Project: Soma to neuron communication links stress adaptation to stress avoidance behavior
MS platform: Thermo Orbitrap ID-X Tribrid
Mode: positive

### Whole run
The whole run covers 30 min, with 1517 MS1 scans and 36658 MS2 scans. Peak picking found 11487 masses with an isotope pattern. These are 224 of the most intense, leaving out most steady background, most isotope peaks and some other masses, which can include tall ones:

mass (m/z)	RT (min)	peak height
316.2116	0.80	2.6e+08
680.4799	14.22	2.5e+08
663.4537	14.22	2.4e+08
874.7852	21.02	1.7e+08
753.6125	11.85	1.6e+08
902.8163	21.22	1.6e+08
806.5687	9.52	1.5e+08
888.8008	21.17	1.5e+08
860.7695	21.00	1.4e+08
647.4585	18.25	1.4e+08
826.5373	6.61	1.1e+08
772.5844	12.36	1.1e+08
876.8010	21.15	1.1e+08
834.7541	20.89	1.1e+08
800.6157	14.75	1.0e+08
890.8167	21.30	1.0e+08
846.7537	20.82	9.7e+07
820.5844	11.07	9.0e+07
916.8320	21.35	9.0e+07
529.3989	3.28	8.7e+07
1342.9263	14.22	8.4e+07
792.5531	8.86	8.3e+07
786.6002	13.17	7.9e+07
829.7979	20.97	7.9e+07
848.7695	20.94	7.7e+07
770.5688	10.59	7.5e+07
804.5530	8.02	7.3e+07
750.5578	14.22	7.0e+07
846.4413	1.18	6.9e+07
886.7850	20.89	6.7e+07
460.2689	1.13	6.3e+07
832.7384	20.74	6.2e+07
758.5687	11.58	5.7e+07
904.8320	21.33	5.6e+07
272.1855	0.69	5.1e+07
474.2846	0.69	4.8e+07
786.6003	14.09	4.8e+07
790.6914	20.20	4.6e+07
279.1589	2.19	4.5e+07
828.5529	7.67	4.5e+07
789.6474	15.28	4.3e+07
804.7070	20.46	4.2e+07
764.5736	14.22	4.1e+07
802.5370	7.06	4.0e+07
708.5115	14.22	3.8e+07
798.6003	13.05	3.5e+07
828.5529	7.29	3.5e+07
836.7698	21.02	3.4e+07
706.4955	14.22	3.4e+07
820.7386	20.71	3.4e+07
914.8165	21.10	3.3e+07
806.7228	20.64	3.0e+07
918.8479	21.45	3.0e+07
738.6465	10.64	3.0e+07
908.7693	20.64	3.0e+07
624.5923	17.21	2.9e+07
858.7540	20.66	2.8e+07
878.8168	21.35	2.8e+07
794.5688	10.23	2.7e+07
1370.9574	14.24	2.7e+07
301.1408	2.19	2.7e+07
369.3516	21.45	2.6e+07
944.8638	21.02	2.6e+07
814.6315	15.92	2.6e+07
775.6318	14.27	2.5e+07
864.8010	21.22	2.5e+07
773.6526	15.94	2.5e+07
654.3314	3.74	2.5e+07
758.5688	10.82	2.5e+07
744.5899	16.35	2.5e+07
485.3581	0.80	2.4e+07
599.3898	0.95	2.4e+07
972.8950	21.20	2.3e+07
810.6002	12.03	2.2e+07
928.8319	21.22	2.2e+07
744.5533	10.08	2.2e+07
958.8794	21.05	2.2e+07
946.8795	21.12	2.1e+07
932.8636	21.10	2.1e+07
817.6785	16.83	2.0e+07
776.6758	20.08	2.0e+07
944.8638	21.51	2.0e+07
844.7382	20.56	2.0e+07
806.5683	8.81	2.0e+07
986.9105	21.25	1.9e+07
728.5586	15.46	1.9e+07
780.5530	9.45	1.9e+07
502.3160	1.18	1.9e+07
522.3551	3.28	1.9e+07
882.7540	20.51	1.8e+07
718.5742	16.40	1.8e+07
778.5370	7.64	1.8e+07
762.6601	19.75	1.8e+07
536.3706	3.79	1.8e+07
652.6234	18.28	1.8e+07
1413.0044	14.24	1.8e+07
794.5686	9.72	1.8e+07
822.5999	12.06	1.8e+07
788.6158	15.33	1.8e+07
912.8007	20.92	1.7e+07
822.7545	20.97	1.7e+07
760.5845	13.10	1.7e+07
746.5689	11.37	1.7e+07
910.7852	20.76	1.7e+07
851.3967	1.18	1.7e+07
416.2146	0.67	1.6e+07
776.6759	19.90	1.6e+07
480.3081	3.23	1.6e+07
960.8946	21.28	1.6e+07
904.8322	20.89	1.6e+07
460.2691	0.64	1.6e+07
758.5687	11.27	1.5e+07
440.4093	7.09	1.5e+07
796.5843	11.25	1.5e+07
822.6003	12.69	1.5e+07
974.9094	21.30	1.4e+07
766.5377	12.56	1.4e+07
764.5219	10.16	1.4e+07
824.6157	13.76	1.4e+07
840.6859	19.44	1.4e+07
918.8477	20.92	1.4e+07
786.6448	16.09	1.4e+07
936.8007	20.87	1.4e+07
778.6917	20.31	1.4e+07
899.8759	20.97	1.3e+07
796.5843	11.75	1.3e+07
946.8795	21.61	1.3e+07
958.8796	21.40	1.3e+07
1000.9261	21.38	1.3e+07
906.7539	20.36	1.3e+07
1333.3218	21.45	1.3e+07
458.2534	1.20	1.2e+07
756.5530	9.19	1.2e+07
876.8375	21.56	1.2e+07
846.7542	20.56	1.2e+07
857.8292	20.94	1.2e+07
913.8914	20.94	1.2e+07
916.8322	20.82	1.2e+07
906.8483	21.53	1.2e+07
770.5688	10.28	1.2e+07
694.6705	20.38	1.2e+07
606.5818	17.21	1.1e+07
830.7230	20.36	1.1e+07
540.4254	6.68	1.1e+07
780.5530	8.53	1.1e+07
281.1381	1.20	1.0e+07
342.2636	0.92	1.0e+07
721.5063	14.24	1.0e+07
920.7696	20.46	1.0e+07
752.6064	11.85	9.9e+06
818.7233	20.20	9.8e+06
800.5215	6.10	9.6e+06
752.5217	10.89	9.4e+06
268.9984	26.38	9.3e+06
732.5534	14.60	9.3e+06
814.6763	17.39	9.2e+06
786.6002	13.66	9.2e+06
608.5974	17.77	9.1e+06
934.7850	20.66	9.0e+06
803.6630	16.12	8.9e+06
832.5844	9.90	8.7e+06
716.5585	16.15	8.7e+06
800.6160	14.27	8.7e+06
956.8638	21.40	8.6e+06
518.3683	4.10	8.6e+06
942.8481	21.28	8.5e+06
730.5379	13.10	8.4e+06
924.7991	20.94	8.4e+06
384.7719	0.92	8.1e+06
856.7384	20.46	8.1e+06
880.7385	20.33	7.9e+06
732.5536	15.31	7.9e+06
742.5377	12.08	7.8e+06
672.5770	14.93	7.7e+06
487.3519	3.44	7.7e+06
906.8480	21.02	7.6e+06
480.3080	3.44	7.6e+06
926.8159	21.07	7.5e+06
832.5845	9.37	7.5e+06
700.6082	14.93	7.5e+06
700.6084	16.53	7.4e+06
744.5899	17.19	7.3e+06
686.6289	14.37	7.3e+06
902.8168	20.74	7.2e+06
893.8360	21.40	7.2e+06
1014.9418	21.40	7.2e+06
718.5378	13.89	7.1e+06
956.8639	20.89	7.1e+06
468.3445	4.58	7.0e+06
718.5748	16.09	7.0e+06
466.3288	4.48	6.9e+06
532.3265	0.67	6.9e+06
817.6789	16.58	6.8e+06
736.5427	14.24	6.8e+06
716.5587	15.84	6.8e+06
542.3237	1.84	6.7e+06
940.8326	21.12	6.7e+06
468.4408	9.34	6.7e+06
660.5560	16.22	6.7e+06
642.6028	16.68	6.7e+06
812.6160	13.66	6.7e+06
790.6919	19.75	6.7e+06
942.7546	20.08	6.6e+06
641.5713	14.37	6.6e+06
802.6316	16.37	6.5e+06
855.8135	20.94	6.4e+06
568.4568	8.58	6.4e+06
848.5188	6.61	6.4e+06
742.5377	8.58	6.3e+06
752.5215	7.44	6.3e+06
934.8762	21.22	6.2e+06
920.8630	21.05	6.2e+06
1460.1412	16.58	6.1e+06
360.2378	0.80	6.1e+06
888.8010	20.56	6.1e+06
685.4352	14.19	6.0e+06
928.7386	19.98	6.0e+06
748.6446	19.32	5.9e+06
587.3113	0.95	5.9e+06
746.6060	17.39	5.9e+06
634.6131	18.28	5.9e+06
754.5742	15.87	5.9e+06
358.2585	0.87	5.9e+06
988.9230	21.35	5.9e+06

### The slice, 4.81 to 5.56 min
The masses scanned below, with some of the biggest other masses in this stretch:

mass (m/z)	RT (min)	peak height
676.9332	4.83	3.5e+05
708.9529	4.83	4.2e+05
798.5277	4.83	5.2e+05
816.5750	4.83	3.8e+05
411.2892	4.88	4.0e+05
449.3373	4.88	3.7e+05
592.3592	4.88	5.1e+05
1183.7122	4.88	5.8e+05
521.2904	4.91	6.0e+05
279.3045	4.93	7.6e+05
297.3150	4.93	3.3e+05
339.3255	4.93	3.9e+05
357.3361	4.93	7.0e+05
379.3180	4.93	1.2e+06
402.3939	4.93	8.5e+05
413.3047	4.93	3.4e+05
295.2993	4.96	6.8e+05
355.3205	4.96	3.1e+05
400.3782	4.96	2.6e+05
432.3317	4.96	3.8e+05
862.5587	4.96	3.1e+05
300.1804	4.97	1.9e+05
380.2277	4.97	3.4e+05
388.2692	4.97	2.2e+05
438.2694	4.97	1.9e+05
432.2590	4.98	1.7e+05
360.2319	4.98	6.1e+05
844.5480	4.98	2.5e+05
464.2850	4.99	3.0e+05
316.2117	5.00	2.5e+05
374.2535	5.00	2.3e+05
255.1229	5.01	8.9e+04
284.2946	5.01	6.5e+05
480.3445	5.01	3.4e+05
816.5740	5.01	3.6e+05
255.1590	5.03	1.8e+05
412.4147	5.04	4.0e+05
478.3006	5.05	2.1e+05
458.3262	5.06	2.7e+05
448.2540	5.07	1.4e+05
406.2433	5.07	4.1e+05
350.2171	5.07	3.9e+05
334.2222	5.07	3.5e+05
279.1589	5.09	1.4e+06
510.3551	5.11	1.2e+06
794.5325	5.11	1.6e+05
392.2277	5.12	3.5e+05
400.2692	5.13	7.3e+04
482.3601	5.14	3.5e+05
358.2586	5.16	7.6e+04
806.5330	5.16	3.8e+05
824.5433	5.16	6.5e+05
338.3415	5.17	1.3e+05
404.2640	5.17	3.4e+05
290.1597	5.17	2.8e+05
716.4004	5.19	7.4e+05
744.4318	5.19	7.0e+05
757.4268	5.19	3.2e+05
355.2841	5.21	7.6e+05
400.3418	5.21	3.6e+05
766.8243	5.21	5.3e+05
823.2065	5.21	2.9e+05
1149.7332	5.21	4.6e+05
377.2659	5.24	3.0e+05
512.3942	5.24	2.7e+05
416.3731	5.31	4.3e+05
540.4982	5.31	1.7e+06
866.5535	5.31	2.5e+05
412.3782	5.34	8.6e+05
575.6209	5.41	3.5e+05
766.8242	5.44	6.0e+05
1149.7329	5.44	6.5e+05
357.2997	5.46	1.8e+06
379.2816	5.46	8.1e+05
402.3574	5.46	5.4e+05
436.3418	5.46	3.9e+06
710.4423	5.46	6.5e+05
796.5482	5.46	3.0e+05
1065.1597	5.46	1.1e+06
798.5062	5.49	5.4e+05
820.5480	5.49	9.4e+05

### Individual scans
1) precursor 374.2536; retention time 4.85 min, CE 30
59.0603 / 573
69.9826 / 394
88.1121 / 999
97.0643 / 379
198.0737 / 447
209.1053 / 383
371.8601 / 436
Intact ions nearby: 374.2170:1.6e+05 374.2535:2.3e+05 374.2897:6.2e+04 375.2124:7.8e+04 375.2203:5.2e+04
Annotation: Tentative composition C19H36NO6+. A better scan would help confirm this. Some main peaks are unassigned, so the spectrum may be mixed. The spectrum may be mixed.

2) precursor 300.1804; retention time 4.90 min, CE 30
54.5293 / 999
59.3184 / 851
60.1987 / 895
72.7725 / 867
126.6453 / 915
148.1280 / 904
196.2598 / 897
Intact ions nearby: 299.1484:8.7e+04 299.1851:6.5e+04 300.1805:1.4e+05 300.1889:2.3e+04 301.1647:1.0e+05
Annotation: Tentative composition C15H26NO5+. A better scan would help confirm this. Some main peaks are unassigned, so the spectrum may be mixed.

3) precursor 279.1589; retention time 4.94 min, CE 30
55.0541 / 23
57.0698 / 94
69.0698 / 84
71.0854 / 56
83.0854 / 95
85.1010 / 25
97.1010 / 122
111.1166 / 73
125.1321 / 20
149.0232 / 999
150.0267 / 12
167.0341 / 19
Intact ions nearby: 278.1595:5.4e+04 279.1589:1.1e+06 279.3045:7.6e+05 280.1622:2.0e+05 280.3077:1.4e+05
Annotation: Likely formula C16H22O4 ([M+H]+, ion C16H23O4+).
Annotated peaks: 57.0698 = C4H9+ | 69.0698 = C5H9+ | 71.0854 = C5H11+ | 83.0854 = C6H11+ loss of C10H12O4 | 97.1010 = C7H13+ loss of C9H10O4 | 111.1166 = C8H15+ loss of C8H8O4 | 149.0232 = C8H5O3+ loss of C8H18O

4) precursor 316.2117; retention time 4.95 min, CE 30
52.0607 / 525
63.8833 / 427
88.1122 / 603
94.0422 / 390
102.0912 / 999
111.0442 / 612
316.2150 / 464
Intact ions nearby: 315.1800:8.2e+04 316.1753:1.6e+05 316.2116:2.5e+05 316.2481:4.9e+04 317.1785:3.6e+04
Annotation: Tentative composition C16H30NO5+.
Annotated peaks: 88.1122 = C5H14N+ | 102.0912 = C5H12NO+ | 111.0442 = C6H7O2+ | 316.2150 = precursor

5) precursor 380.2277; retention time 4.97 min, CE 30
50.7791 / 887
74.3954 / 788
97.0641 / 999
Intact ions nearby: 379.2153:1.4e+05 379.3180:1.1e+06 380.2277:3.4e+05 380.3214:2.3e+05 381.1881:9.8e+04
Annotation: Ion formula C17H34NO8+; adduct and structure open. This ion alone may not settle the call.

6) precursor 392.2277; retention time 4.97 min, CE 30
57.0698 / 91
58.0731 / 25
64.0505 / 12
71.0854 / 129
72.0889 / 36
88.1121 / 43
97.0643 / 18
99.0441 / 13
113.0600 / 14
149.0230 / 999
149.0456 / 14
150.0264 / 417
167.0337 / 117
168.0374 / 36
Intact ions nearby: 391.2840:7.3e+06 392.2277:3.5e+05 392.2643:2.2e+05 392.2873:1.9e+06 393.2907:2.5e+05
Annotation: Tentative composition C18H34NO8+. This ion alone may not settle the call. The spectrum may be mixed.
Annotated peaks: 57.0698 = C4H9+ | 71.0854 = C5H11+ | 88.1121 = C5H14N+ | 149.0230 = C8H5O3+ | 167.0337 = C8H7O4+

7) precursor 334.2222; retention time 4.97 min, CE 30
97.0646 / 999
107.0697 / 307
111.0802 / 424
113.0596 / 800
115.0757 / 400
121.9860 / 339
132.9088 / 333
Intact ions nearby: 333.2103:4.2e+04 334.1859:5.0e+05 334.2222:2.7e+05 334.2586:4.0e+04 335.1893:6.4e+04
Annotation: Tentative composition C16H32NO6+. The spectrum may be mixed.
Annotated peaks: 97.0646 = C6H9O+ | 107.0697 = C4H11O3+ | 111.0802 = C7H11O+ | 113.0596 = C6H9O2+ | 115.0757 = C6H11O2+

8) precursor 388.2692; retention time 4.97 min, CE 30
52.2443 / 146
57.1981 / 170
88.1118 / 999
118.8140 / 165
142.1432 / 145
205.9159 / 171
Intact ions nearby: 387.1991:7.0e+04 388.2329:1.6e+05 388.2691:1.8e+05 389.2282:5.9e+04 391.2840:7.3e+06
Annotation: Tentative composition C20H38NO6+. A better scan would help confirm this. The spectrum may be mixed.
Annotated peaks: 88.1118 = C5H14N+

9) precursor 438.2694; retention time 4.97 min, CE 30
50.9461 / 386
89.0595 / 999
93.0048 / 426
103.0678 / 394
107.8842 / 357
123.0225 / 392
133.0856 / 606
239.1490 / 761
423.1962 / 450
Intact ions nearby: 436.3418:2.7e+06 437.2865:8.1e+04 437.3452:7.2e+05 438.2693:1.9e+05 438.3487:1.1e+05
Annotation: Tentative composition C20H40NO9+. This ion alone may not settle the call. The spectrum may be mixed.
Annotated peaks: 89.0595 = C4H9O2+ | 133.0856 = C6H13O3+ | 239.1490 = C10H23O6+ loss of C10H17NO3

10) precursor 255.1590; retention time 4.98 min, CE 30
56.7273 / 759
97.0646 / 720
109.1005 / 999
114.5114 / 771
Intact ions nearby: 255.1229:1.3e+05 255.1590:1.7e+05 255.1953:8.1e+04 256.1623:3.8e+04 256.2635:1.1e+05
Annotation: Tentative composition C14H23O4+. A better scan would help confirm this. The spectrum may be mixed.
Annotated peaks: 97.0646 = C6H9O+ loss of C8H14O3 | 109.1005 = C8H13+ loss of C6H10O4

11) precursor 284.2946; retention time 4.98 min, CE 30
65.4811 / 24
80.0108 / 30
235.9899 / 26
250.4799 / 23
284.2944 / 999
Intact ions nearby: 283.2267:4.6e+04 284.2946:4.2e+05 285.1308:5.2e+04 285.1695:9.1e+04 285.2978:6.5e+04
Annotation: Tentative composition C18H38NO+. A better scan would help confirm this.

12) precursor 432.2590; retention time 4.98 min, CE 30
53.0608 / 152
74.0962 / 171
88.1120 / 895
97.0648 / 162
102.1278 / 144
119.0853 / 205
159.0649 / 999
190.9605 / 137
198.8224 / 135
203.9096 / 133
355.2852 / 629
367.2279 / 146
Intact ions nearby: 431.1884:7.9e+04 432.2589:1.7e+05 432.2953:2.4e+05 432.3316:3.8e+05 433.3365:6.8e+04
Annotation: Small ions: 159.0649 C7H11O4+, 119.0853 C9H11+, 102.1278 C6H16N+, 97.0648 C6H9O+, 88.1120 C5H14N+, 74.0962 C4H12N+. The spectrum may be mixed.

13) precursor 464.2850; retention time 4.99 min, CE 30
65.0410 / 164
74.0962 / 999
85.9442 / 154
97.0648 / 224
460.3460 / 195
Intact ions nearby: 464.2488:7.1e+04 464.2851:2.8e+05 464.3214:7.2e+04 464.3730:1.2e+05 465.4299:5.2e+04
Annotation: Tentative composition C22H42NO9+. This ion alone may not settle the call.
Annotated peaks: 74.0962 = C4H12N+ | 97.0648 = C6H9O+

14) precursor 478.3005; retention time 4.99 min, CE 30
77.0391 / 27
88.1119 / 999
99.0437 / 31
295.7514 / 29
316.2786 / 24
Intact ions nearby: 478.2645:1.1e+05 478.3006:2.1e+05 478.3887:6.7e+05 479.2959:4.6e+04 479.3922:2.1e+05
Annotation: Ranked ion formulas (unconfirmed): C23H44NO9+ 0.74. Small ions: 88.1119 C5H14N+. The spectrum may be mixed.

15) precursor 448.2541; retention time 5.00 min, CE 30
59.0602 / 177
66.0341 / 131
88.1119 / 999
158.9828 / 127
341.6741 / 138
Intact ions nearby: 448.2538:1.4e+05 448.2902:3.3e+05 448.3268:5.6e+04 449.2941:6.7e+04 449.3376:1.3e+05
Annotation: Small ions: 88.1119 C5H14N+, 66.0341 C4H4N+, 59.0602 C2H7N2+. The spectrum may be mixed.

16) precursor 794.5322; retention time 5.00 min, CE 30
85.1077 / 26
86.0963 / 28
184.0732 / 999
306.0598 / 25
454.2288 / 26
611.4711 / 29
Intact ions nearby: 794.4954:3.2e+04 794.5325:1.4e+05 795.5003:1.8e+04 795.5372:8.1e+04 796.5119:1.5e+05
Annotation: Probably PC 36:6;O, C44H76NO9P, as [M+H]+.
Annotated peaks: 184.0732 = C5H15NO4P+

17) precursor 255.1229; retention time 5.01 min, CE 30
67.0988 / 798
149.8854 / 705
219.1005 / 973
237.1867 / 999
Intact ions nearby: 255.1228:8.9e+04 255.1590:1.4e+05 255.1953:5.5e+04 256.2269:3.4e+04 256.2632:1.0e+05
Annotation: Tentative composition C13H19O5+. A better scan would help confirm this. Some main peaks are unassigned, so the spectrum may be mixed. The spectrum may be mixed.

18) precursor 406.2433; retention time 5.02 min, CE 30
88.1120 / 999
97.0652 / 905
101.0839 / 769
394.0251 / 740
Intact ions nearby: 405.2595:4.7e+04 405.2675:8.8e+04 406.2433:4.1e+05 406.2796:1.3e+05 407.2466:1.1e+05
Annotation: Tentative composition C19H36NO8+. A better scan would help confirm this.
Annotated peaks: 97.0652 = C6H9O+

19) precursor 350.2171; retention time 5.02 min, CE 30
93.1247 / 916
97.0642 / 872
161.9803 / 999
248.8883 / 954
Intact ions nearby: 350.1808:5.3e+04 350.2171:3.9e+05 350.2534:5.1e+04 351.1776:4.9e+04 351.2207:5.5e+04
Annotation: Tentative composition C16H32NO7+. A better scan would help confirm this.

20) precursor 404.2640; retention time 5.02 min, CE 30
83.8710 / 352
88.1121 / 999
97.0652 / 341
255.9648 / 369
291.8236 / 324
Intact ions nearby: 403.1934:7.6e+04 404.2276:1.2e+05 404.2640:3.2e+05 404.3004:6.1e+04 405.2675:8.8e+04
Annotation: Tentative composition C20H38NO7+. A better scan would help confirm this.
Annotated peaks: 88.1121 = C5H14N+ | 97.0652 = C6H9O+

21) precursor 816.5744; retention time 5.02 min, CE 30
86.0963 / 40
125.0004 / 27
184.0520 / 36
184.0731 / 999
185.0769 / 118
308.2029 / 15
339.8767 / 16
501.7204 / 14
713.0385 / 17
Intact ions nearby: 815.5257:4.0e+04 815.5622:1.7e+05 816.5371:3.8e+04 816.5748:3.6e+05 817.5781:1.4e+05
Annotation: Probably PC 36:3;O2, C44H82NO10P, as [M+H]+.
Annotated peaks: 184.0731 = C5H15NO4P+

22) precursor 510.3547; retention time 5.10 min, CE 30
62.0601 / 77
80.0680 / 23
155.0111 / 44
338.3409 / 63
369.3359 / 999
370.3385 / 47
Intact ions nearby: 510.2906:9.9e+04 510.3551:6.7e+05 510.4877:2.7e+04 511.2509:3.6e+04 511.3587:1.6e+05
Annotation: [M+H]+ of LPE 20:0, C25H52NO7P (rule-based lipid annotation).
Annotated peaks: 62.0601 = C2H8NO+ | 155.0111 = C3H8O5P+ | 338.3409 = C22H44NO+ loss of C3H9O6P | 369.3359 = C23H45O3+ loss of C2H8NO4P

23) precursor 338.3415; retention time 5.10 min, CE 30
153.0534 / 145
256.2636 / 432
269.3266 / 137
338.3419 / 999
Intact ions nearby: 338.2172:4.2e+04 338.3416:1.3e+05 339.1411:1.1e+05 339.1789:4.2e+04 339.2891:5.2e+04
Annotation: Ion formula C22H44NO+; adduct and structure open.
Annotated peaks: 256.2636 = C16H34NO+ loss of C6H10 | 338.3419 = precursor

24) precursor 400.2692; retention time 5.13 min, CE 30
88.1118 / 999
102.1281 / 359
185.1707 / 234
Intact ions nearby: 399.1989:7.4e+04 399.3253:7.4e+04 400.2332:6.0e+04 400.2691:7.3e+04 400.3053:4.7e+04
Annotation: Tentative composition C21H38NO6+. A better scan would help confirm this. The spectrum may be mixed.
Annotated peaks: 88.1118 = C5H14N+ | 102.1281 = C6H16N+

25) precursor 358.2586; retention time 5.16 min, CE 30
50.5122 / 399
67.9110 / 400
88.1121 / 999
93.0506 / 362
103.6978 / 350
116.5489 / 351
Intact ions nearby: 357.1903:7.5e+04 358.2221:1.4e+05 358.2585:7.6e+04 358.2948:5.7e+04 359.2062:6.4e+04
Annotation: Tentative composition C19H36NO5+. This ion alone may not settle the call. Some main peaks are unassigned, so the spectrum may be mixed. The spectrum may be mixed.

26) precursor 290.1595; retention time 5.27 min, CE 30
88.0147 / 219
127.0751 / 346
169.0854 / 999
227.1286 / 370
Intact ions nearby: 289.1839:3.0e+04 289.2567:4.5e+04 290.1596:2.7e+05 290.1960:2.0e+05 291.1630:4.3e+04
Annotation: Ion formula C13H24NO6+; adduct and structure open.
Annotated peaks: 127.0751 = C7H11O2+ loss of C6H13NO4 | 169.0854 = C9H13O3+ loss of C4H11NO3
Ranked candidates for C13H23NO6 [M+H]+: diethyl 2-[(2S)-4-methyl-1-nitropentan-2-yl]propanedioate, CCOC(=O)C(C(=O)OCC)C(CC(C)C)C[N+](=O)[O-] 26% | none of these 74%

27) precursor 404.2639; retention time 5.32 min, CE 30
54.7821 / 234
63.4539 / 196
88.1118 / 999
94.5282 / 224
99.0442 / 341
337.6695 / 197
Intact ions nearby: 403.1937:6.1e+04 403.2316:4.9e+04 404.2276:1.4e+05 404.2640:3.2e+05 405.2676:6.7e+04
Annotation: Tentative composition C20H38NO7+.
Annotated peaks: 88.1118 = C5H14N+ | 99.0442 = C5H7O2+

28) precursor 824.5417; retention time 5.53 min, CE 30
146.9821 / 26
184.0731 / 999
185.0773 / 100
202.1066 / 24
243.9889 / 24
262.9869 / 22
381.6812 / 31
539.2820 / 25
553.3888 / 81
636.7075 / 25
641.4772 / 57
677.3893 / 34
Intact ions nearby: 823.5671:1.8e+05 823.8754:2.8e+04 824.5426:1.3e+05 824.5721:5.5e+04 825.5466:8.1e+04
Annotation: Ion formula C45H79NO10P+; adduct and structure open.
Annotated peaks: 184.0731 = C5H15NO4P+ | 553.3888 = C35H53O5+ | 641.4772 = C40H65O6+ loss of C5H14NO4P

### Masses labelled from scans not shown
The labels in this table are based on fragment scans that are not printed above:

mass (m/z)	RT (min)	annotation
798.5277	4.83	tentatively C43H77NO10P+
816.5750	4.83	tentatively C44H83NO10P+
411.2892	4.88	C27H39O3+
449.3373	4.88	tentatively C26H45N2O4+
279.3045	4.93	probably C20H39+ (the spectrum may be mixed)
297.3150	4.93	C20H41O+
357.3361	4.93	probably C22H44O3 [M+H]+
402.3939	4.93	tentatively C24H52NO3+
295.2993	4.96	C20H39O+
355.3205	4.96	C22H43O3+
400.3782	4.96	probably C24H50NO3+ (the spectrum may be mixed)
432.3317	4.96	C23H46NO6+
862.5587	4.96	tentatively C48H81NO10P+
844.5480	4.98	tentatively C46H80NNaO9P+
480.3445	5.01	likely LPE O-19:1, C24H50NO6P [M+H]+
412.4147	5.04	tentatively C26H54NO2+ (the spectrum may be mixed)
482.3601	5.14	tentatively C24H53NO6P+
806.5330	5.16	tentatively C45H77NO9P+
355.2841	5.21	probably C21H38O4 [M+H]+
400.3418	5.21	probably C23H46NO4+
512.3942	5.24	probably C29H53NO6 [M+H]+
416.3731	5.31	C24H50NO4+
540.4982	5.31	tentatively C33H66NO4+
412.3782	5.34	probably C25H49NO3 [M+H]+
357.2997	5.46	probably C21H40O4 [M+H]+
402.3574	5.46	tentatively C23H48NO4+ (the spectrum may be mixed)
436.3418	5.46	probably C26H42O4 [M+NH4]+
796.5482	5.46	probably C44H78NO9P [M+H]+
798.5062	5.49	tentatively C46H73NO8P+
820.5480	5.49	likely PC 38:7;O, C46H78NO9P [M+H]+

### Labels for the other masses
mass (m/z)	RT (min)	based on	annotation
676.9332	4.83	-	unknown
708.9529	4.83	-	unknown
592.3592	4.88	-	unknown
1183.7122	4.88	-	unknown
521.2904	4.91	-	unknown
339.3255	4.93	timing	probably [M+H-H2O]+ of the molecule that gives 357.3361 (C22H44O3)
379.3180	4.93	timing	probably [M+Na]+ of the molecule that gives 357.3361 (C22H44O3)
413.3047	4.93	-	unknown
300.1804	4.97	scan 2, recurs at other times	tentatively C15H26NO5+ (the spectrum may be mixed) (perhaps background, or a peak's tail)
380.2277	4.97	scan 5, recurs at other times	probably C17H34NO8+ (perhaps background, or a peak's tail)
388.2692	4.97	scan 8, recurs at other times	tentatively C20H38NO6+ (the spectrum may be mixed) (perhaps background, or a peak's tail)
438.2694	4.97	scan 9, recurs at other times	tentatively C20H40NO9+ (the spectrum may be mixed) (perhaps background, or a peak's tail)
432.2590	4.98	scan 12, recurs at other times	unknown (perhaps background, or a peak's tail)
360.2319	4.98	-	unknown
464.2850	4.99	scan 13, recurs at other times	tentatively C22H42NO9+ (perhaps background, or a peak's tail)
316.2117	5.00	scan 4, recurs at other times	tentatively C16H30NO5+ (perhaps background, or a peak's tail)
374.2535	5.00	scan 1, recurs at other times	tentatively C19H36NO6+ (the spectrum may be mixed) (perhaps background, or a peak's tail)
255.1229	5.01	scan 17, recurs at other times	tentatively C13H19O5+ (the spectrum may be mixed) (perhaps background, or a peak's tail)
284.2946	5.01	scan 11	tentatively C18H38NO+
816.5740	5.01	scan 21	likely PC 36:3;O2, C44H82NO10P [M+H]+
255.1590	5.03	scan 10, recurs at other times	tentatively C14H23O4+ (the spectrum may be mixed) (perhaps background, or a peak's tail)
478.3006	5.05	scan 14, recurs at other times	unknown (perhaps background, or a peak's tail)
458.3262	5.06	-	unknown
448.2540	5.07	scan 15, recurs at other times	unknown (perhaps background, or a peak's tail)
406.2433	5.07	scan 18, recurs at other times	tentatively C19H36NO8+ (perhaps background, or a peak's tail)
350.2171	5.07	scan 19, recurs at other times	tentatively C16H32NO7+ (perhaps background, or a peak's tail)
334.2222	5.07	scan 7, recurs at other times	tentatively C16H32NO6+ (the spectrum may be mixed) (perhaps background, or a peak's tail)
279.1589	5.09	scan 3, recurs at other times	probably C16H22O4 [M+H]+ (perhaps background, or a peak's tail)
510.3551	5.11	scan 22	LPE 20:0, C25H52NO7P [M+H]+
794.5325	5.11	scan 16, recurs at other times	likely PC 36:6;O, C44H76NO9P [M+H]+ (perhaps background, or a peak's tail)
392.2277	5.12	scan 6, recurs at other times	tentatively C18H34NO8+ (the spectrum may be mixed) (perhaps background, or a peak's tail)
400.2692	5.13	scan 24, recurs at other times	tentatively C21H38NO6+ (the spectrum may be mixed) (perhaps background, or a peak's tail)
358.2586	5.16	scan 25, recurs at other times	tentatively C19H36NO5+ (the spectrum may be mixed) (perhaps background, or a peak's tail)
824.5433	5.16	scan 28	C45H79NO10P+
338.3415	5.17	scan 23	C22H44NO+
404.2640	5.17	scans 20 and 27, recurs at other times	tentatively C20H38NO7+ (perhaps background, or a peak's tail)
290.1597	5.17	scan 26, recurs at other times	C13H24NO6+ (perhaps background, or a peak's tail)
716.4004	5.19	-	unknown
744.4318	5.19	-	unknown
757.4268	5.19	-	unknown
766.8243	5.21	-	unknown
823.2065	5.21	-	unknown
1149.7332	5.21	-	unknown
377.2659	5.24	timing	probably [M+Na]+ of the molecule that gives 355.2841 (C21H38O4)
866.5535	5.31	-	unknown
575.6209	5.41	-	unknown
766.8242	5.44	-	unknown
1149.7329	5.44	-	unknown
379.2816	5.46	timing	probably [M+Na]+ of the molecule that gives 357.2997 (C21H40O4)
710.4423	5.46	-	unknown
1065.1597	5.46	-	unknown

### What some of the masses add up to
- At 4.93 min, 3 masses probably come from one molecule, C22H44O3: 357.3361 [M+H]+, 379.3180 [M+Na]+ and 339.3255 [M+H-H2O]+.
- At 5.21 min, 2 masses probably come from one molecule, C21H38O4: 355.2841 [M+H]+ and 377.2659 [M+Na]+.
- At 5.46 min, 2 masses probably come from one molecule, C21H40O4: 357.2997 [M+H]+ and 379.2816 [M+Na]+.